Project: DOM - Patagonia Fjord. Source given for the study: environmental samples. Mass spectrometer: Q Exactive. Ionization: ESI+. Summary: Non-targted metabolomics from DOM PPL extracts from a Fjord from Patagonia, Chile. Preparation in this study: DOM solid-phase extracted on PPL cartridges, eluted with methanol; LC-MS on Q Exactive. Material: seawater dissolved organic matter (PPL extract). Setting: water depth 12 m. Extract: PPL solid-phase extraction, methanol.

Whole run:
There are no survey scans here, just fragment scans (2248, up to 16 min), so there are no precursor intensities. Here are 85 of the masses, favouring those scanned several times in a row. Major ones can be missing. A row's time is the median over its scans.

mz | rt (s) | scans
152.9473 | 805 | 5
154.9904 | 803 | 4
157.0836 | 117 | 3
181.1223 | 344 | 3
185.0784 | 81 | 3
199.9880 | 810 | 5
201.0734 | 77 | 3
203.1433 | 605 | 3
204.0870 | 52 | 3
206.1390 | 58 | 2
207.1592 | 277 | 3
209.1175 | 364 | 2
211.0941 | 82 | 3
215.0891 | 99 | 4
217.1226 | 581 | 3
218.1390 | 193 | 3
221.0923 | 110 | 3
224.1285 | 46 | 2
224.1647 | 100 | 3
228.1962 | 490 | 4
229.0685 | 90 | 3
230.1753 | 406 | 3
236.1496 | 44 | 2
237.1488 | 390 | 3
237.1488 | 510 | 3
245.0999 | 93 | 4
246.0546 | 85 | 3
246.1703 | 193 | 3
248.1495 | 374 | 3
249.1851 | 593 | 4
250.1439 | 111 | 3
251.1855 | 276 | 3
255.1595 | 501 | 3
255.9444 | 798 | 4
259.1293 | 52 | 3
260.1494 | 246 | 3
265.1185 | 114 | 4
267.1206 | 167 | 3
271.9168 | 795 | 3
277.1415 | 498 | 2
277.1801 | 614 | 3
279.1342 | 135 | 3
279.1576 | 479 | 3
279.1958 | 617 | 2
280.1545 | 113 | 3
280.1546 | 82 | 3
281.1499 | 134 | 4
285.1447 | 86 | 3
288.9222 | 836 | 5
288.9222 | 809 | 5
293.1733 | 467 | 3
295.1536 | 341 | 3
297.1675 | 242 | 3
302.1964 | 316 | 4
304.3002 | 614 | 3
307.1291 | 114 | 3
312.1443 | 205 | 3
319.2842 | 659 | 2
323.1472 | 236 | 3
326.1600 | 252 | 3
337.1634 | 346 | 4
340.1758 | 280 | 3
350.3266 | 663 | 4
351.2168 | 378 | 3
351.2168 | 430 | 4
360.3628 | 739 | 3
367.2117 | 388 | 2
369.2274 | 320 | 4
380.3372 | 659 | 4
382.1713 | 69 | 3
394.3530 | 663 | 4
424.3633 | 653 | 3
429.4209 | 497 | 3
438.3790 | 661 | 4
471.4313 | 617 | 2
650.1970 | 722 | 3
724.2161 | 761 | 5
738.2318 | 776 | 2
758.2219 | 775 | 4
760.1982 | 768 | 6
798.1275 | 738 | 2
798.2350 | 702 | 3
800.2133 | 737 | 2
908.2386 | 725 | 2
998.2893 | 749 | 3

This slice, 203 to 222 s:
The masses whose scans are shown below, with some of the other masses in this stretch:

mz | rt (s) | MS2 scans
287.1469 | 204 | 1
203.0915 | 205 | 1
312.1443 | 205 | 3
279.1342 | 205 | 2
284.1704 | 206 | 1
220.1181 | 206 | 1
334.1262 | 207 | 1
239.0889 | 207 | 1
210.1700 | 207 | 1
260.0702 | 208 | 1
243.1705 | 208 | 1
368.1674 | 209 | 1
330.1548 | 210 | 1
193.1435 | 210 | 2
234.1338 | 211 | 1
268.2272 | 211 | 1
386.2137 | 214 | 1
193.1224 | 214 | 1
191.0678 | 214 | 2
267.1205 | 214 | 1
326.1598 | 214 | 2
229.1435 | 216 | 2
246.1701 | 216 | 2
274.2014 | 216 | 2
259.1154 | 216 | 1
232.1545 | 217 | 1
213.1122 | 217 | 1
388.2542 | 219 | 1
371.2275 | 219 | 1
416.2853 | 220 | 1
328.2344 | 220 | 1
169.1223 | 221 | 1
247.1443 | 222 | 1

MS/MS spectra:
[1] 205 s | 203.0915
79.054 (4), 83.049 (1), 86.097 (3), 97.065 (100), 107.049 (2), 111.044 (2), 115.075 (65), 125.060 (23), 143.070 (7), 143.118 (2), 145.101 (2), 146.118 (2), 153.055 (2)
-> The ion is C9H15O5+. (p = 0.99).
Annotated peaks: 79.054: C6H7+ | 97.065: C6H9O+ | 115.075: C6H11O2+ (C3H4O3 lost) | 125.060: C7H9O2+ (C2H6O3 lost) | 143.070: C7H11O3+ (C2H4O2 lost)

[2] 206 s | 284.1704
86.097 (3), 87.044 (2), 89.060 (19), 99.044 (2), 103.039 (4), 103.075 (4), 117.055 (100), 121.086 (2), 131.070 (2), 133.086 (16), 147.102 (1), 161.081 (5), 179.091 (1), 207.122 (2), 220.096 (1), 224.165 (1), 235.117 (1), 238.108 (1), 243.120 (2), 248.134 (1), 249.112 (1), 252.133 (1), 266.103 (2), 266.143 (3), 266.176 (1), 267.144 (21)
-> Tentatively COC(=O)COCCOCCOCCOCCO (C11H22O7, [M+NH4]+). (p = 0.69). Class: Carboxylic acids and derivatives.
Chance of each structure for C11H22O7 [M+NH4]+: COC(=O)COCCOCCOCCOCCO, p=69% | something else, p=31%
Annotated peaks: 89.060: C4H9O2+ | 103.075: C5H11O2+ | 117.055: C5H9O3+ | 133.086: C6H13O3+ | 267.144: C11H23O7+ (NH3 lost)

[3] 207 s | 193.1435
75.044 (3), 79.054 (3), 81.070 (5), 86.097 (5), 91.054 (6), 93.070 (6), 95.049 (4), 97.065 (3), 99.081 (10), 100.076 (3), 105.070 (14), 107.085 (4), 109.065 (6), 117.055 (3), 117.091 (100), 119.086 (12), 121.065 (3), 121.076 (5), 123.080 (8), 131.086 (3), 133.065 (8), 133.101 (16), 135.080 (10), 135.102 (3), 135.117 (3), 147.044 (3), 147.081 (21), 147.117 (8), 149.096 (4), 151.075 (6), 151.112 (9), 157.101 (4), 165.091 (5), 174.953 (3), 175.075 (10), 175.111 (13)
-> Ion C9H21O4+, likely [M+H]+ of C9H20O4; structure open. (p = 0.87).
Annotated peaks: 81.070: C6H9+ | 91.054: C7H7+ | 93.070: C7H9+ | 99.081: C6H11O+ | 105.070: C8H9+ | 107.085: C8H11+ | 109.065: C7H9O+ | 117.091: C6H13O2+ (C3H8O2 lost)

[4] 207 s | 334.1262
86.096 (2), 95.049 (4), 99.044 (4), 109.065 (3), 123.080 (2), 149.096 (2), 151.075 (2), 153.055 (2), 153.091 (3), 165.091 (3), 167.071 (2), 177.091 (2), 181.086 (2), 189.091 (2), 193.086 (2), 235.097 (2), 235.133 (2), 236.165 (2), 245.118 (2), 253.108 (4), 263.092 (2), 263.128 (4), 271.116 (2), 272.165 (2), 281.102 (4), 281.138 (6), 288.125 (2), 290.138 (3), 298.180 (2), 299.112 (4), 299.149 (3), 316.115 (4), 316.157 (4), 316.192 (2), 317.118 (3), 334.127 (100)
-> Tentatively Domoic acid, CC(=CC=CC(C)C(=O)O)C1CNC(C(=O)O)C1CC(=O)O (C15H21NO6, [M+Na]+). (p = 0.57).
Chance of each structure for C15H21NO6 [M+Na]+: Domoic acid, CC(=CC=CC(C)C(=O)O)C1CNC(C(=O)O)C1CC(=O)O, p=57% | something else, p=43%
Annotated peaks: 86.096: C5H12N+ | 95.049: C6H7O+ | 99.044: C5H7O2+ | 109.065: C7H9O+ | 149.096: C10H13O+ | 151.075: C9H11O2+ | 153.055: C8H9O3+ | 153.091: C9H13O2+ | 165.091: C10H13O2+ | 167.071: C9H11O3+ | 177.091: C11H13O2+ | 181.086: C10H13O3+ | 189.091: C12H13O2+ | 193.086: C11H13O3+ | 235.097: C13H15O4+ (C2H6NNaO2 lost) | 235.133: C14H19O3+ (CH2NNaO3 lost) | 253.108: C13H17O5+ (C2H4NNaO lost) | 263.092: C14H15O5+ | 263.128: C15H19O4+ (H2NNaO2 lost) | 281.102: C14H17O6+ (CH4NNa lost) | 281.138: C15H21O5+ (NNaO lost) | 316.115: C15H19NNaO5+ (H2O lost) | 334.127: precursor

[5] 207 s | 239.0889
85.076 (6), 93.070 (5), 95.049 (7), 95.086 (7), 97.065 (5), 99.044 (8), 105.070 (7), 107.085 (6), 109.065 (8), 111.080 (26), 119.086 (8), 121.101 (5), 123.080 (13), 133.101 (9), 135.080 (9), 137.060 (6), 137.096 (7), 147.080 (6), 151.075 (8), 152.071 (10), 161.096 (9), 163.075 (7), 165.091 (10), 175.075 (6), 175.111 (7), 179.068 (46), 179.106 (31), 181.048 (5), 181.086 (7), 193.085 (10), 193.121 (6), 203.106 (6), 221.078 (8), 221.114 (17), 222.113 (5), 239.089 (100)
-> Ion C10H16NaO5+, likely [M+Na]+ of C10H16O5; structure open. (p = 0.82).
Annotated peaks: 93.070: C7H9+ | 95.049: C6H7O+ | 95.086: C7H11+ | 97.065: C6H9O+ | 99.044: C5H7O2+ | 105.070: C8H9+ | 107.085: C8H11+ | 109.065: C7H9O+ | 111.080: C7H11O+ | 119.086: C9H11+ | 135.080: C9H11O+ | 137.060: C8H9O2+ | 137.096: C9H13O+ | 147.080: C10H11O+ | 151.075: C9H11O2+ | 163.075: C10H11O2+ | 165.091: C10H13O2+ | 179.068: C8H12NaO3+ (C2H4O2 lost) | 181.048: C7H10NaO4+ (C3H6O lost) | 181.086: C10H13O3+ | 221.078: C10H14NaO4+ (H2O lost) | 239.089: precursor

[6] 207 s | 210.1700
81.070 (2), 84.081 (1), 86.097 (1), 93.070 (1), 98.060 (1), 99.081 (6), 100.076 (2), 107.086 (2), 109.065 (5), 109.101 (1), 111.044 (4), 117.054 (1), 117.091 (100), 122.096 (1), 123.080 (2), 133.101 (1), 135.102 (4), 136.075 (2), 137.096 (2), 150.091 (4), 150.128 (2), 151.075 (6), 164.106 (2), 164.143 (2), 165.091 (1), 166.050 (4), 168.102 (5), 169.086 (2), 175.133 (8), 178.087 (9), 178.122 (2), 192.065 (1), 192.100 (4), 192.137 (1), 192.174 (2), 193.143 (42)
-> Appears at about the same time as scan 3, and together they fit one molecule, C9H20O4, as [M+H]+ there and [M+NH4]+ here. So this ion is probably C9H24NO4+.
Chance of each structure for C9H20O4 [M+NH4]+: 1-[2-(2-hydroxypropoxy)propoxy]propan-2-ol, CC(O)COCC(C)OCC(C)O, p=12% | 3-[3-(3-hydroxypropoxy)propoxy]propan-1-ol, OCCCOCCCOCCCO, p=8% | something else, p=80%
Annotated peaks: 99.081: C6H11O+ | 109.065: C7H9O+ | 117.091: C6H13O2+ | 175.133: C9H19O3+ (H2O + NH3 lost) | 193.143: C9H21O4+ (NH3 lost)

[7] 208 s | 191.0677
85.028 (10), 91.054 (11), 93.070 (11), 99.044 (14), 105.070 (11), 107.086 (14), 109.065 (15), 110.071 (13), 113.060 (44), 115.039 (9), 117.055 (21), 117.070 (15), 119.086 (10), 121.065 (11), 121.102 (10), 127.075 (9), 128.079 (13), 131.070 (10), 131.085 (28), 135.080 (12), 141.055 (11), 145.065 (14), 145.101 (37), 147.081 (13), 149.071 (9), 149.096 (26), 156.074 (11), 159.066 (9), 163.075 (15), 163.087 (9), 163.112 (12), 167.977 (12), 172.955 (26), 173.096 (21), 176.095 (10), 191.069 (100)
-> Low-mass fragments fit 141.055 C7H9O3+, 135.080 C9H11O+, 127.075 C7H11O2+, 121.065 C8H9O+, 119.086 C9H11+, 117.055 C5H9O3+, 115.039 C5H7O3+, 113.060 C6H9O2+, 110.071 C5H8N3+, 109.065 C7H9O+, 107.086 C8H11+, 105.070 C8H9+, 99.044 C5H7O2+, 93.070 C7H9+, 91.054 C7H7+, 85.028 C4H5O2+.

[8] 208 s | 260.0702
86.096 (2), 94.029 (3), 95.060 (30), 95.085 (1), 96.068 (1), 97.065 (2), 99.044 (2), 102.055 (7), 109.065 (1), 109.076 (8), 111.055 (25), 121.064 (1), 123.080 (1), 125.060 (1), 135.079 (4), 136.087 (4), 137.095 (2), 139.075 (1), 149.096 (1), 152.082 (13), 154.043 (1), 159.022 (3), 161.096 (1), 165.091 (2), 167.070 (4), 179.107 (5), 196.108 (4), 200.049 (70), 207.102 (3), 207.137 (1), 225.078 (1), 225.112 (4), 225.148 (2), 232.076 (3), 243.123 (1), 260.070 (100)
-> Ion C9H14N3O4S+, likely [M+H]+ of C9H13N3O4S; structure open. (p = 0.94). Class: Carboxylic acids and derivatives.
Annotated peaks: 95.060: C5H7N2+ | 102.055: C4H8NO2+ | 109.076: C6H9N2+ | 111.055: C5H7N2O+ | 136.087: C7H10N3+ | 152.082: C7H10N3O+ | 196.108: C9H14N3O2+ (O2S lost) | 200.049: C7H10N3O2S+ (C2H4O2 lost) | 232.076: C8H14N3O3S+ (CO lost) | 260.070: precursor

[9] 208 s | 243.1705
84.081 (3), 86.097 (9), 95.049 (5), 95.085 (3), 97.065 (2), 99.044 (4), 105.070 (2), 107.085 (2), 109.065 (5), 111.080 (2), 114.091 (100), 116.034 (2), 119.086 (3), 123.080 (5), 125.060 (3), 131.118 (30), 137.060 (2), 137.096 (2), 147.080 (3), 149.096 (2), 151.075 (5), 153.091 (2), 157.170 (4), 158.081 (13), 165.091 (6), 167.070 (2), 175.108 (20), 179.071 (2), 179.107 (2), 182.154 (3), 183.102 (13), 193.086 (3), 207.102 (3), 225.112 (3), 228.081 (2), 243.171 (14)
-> Ion C12H23N2O3+, likely [M+H]+ of C12H22N2O3; structure open. (p = 0.84). Class: Carboxylic acids and derivatives.
Annotated peaks: 86.097: C5H12N+ | 95.049: C6H7O+ | 99.044: C5H7O2+ | 109.065: C7H9O+ | 114.091: C6H12NO+ | 131.118: C6H15N2O+ | 151.075: C9H11O2+ | 158.081: C7H12NO3+ (C5H11N lost) | 165.091: C10H13O2+ | 175.108: C7H15N2O3+ (C5H8 lost) | 183.102: C10H15O3+ (C2H8N2 lost) | 243.171: precursor

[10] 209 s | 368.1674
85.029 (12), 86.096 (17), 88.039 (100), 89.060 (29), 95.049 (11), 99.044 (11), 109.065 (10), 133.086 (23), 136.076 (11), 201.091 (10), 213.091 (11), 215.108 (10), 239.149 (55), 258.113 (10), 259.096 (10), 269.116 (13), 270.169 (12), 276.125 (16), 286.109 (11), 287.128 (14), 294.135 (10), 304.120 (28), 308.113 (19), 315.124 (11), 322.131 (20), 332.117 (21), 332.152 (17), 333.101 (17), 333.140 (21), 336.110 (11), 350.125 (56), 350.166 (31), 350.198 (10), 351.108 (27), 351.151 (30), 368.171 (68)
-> Low-mass fragments fit 136.076 C8H10NO+, 133.086 C6H13O3+, 109.065 C7H9O+, 99.044 C5H7O2+, 95.049 C6H7O+, 89.060 C4H9O2+, 88.039 C3H6NO2+, 86.096 C5H12N+, 85.029 C4H5O2+.

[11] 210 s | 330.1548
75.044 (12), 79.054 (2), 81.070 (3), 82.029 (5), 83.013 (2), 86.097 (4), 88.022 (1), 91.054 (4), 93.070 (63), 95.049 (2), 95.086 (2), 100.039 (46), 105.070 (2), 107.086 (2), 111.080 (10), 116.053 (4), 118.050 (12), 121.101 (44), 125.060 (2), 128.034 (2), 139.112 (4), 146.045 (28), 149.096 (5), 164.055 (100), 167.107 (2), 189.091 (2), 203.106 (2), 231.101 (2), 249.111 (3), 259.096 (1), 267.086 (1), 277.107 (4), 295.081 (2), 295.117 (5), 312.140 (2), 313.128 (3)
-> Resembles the [M+H]+ spectrum of a known compound (CC(=CCNC(CCC(=O)O)C(=O)O)CCC=C(C)C(=O)O, m/z 314.1598); the precursor differs by +O. Formula C15H23NO7, [M+H]+. Reads as an extra oxygen (hydroxylated or oxidized form).
Annotated peaks: 75.044: C3H7O2+ | 79.054: C6H7+ | 81.070: C6H9+ | 91.054: C7H7+ | 93.070: C7H9+ | 95.049: C6H7O+ | 95.086: C7H11+ | 100.039: C4H6NO2+ | 105.070: C8H9+ | 107.086: C8H11+ | 111.080: C7H11O+ | 118.050: C4H8NO3+ | 125.060: C7H9O2+ | 139.112: C9H15O+ | 146.045: C5H8NO4+ | 149.096: C10H13O+ | 164.055: C5H10NO5+ | 167.107: C10H15O2+

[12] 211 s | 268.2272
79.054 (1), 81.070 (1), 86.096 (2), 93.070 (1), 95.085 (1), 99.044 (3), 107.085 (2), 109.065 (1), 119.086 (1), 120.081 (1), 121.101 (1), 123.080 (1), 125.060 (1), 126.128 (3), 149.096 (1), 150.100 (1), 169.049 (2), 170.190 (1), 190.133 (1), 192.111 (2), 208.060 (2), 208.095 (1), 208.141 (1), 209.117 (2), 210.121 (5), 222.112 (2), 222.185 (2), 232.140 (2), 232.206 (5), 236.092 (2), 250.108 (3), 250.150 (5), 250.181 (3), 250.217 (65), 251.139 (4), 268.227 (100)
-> The ion is C16H30NO2+. (p = 1.00).
Annotated peaks: 99.044: C5H7O2+ | 126.128: C8H16N+ | 232.206: C16H26N+ (2 H2O lost) | 250.217: C16H28NO+ (H2O lost) | 268.227: precursor

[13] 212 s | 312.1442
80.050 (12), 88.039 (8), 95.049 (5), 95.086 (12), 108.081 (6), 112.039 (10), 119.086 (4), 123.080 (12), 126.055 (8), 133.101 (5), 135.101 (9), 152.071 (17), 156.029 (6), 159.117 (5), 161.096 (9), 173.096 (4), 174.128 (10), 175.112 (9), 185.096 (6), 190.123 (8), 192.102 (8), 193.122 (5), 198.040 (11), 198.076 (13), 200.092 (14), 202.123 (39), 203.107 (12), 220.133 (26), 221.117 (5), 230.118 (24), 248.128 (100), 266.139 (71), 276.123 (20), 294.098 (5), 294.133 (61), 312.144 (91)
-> Comes out with scan 4, and together they fit one molecule, C15H21NO6, as [M+Na]+ there and [M+H]+ here. Going by this scan only: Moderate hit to 3-Pyrrolidineacetic acid, 2-carboxy-4-[(1Z,3E,5R)-5-carboxy-1-methyl-1,3-hexadien-1-yl]-, (2S,3S,4S)-, CC(=CC=CC(C)C(=O)O)C1CNC(C(=O)O)C1CC(=O)O; C15H21NO6 as [M+H]+. The formula is firmer than the structure.
Annotated peaks: 80.050: C5H6N+ | 88.039: C3H6NO2+ | 95.086: C7H11+ | 119.086: C9H11+ | 126.055: C6H8NO2+ | 133.101: C10H13+ | 152.071: C8H10NO2+ | 159.117: C12H15+ | 161.096: C11H13O+ | 173.096: C12H13O+ | 174.128: C12H16N+ | 175.112: C12H15O+ | 185.096: C13H13O+ | 192.102: C11H14NO2+ | 193.122: C12H17O2+ | 198.076: C9H12NO4+ | 202.123: C13H16NO+ | 203.107: C13H15O2+ | 220.133: C13H18NO2+ (C2H4O4 lost) | 221.117: C13H17O3+ (C2H5NO3 lost) | 230.118: C14H16NO2+ | 248.128: C14H18NO3+ (CH2O2 + H2O lost) | 266.139: C14H20NO4+ (CH2O2 lost) | 276.123: C15H18NO4+ (2 H2O lost) | 294.133: C15H20NO5+ (H2O lost) | 312.144: precursor

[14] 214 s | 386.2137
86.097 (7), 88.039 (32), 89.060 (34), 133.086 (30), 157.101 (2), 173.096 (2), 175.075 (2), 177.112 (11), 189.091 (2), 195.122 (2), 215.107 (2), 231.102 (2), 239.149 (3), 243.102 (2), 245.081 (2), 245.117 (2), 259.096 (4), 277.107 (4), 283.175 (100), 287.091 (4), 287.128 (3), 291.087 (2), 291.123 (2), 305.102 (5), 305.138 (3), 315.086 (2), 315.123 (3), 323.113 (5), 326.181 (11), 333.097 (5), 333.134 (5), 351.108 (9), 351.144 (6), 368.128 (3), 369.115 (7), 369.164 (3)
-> Low-mass fragments fit 133.086 C6H13O3+, 89.060 C4H9O2+, 88.039 C3H6NO2+, 86.097 C5H12N+.

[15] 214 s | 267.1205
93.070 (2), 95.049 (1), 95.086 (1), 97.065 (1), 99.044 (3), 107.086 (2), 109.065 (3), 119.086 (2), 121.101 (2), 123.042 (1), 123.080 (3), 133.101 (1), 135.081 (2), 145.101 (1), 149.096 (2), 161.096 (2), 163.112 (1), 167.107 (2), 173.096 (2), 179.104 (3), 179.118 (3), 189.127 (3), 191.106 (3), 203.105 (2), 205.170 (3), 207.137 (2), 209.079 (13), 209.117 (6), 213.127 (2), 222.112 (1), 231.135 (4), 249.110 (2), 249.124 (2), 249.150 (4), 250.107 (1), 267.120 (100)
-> Ion C12H20NaO5+, likely [M+Na]+ of C12H20O5; structure open. (p = 0.73).
Annotated peaks: 93.070: C7H9+ | 95.049: C6H7O+ | 95.086: C7H11+ | 97.065: C6H9O+ | 99.044: C5H7O2+ | 107.086: C8H11+ | 109.065: C7H9O+ | 119.086: C9H11+ | 123.042: C5H8NaO2+ | 133.101: C10H13+ | 135.081: C9H11O+ | 145.101: C11H13+ | 149.096: C10H13O+ | 161.096: C11H13O+ | 163.112: C11H15O+ | 167.107: C10H15O2+ | 173.096: C12H13O+ | 179.104: C9H16NaO2+ (C3H4O3 lost) | 191.106: C12H15O2+ | 203.105: C11H16NaO2+ (CH2O2 + H2O lost) | 209.079: C9H14NaO4+ (C3H6O lost) | 209.117: C12H17O3+ | 249.110: C12H18NaO4+ (H2O lost) | 267.120: precursor

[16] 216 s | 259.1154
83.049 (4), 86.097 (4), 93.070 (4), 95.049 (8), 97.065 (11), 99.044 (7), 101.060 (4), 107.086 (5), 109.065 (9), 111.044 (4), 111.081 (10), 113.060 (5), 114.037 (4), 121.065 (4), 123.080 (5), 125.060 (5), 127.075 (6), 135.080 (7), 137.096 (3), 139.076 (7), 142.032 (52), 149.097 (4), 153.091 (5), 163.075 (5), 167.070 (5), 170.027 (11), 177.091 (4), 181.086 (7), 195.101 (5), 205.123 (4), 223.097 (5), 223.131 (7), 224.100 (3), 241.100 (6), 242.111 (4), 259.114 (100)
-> Low-mass fragments fit 135.080 C9H11O+, 121.065 C8H9O+, 109.065 C7H9O+, 107.086 C8H11+, 101.060 C5H9O2+, 97.065 C6H9O+, 95.049 C6H7O+, 93.070 C7H9+, 86.097 C5H12N+, 83.049 C5H7O+.

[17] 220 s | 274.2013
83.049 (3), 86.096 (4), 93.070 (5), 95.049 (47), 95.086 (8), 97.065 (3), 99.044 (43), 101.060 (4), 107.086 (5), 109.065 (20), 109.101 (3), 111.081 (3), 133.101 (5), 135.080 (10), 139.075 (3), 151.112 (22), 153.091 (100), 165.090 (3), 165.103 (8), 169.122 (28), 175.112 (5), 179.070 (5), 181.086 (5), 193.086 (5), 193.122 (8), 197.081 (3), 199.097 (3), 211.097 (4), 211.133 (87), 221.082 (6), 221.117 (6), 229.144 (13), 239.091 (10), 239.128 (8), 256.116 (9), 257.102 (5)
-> The ion is C14H28NO4+. This scan alone may not settle the call. (p = 0.95).
Annotated peaks: 93.070: C7H9+ | 95.049: C6H7O+ | 95.086: C7H11+ | 99.044: C5H7O2+ | 101.060: C5H9O2+ | 107.086: C8H11+ | 109.065: C7H9O+ | 133.101: C10H13+ | 135.080: C9H11O+ | 169.122: C10H17O2+ | 175.112: C12H15O+ | 193.122: C12H17O2+ | 211.133: C12H19O3+ | 229.144: C12H21O4+ (C2H7N lost)

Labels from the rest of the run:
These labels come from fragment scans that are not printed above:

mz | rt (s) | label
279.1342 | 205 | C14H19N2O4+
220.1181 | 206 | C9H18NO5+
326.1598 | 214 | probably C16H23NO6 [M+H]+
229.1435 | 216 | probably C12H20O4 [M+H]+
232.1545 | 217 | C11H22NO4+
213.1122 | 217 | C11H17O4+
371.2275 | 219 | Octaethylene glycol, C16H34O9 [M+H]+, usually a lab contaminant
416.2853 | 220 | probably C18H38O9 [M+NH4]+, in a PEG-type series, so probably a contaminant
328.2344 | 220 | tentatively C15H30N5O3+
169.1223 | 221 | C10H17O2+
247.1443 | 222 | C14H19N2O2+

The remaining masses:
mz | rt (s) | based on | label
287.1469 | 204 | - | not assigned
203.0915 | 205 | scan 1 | C9H15O5+
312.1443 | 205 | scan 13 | tentatively 3-Pyrrolidineacetic acid, 2-carboxy-4-[(1Z,3E,5R)-5-carboxy-1-methyl-1,3-hexadien-1-yl]-, (2S,3S,4S)- or an isomer, C15H21NO6 [M+H]+
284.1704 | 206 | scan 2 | tentatively COC(=O)COCCOCCOCCOCCO, C11H22O7 [M+NH4]+, usually a lab contaminant
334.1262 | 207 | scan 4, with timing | tentatively Domoic acid, C15H21NO6 [M+Na]+, though it may just be [M+Na]+ of the molecule that gives 312.1443 (C15H21NO6)
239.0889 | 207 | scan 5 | probably C10H16O5 [M+Na]+
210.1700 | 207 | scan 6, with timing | probably [M+NH4]+ of the molecule that gives 193.1435 (C9H20O4)
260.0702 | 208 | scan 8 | probably C9H13N3O4S [M+H]+
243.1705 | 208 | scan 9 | probably C12H22N2O3 [M+H]+
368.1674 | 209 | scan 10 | not assigned
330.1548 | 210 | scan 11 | probably C15H23NO7 [M+H]+
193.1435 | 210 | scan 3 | probably C9H20O4 [M+H]+
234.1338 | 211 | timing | probably [M+NH4]+ of the molecule that gives 239.0889 (C10H16O5)
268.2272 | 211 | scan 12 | C16H30NO2+
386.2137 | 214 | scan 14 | not assigned
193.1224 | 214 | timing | probably [M+H-2H2O]+ of the molecule that gives 229.1435 (C12H20O4)
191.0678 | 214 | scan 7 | not assigned
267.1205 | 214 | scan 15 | probably C12H20O5 [M+Na]+
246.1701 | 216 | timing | probably [M+NH4]+ of the molecule that gives 229.1435 (C12H20O4)
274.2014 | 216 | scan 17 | probably C14H28NO4+
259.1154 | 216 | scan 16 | not assigned
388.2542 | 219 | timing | probably [M+NH4]+ of the molecule that gives 371.2275 (Octaethylene glycol), usually a lab contaminant

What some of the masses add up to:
- At 207 s, 2 masses probably come from one molecule, C10H16O5: 239.0889 [M+Na]+ and 234.1338 [M+NH4]+.
- At 210 s, 2 masses probably come from one molecule, C9H20O4: 193.1435 [M+H]+ and 210.1700 [M+NH4]+.
- At 216 s, 3 masses probably come from one molecule, C12H20O4: 229.1435 [M+H]+, 246.1701 [M+NH4]+ and 193.1224 [M+H-2H2O]+.
- At 219 s, 2 masses probably come from one molecule, Octaethylene glycol (C16H34O9), usually a lab contaminant: 371.2275 [M+H]+ and 388.2542 [M+NH4]+.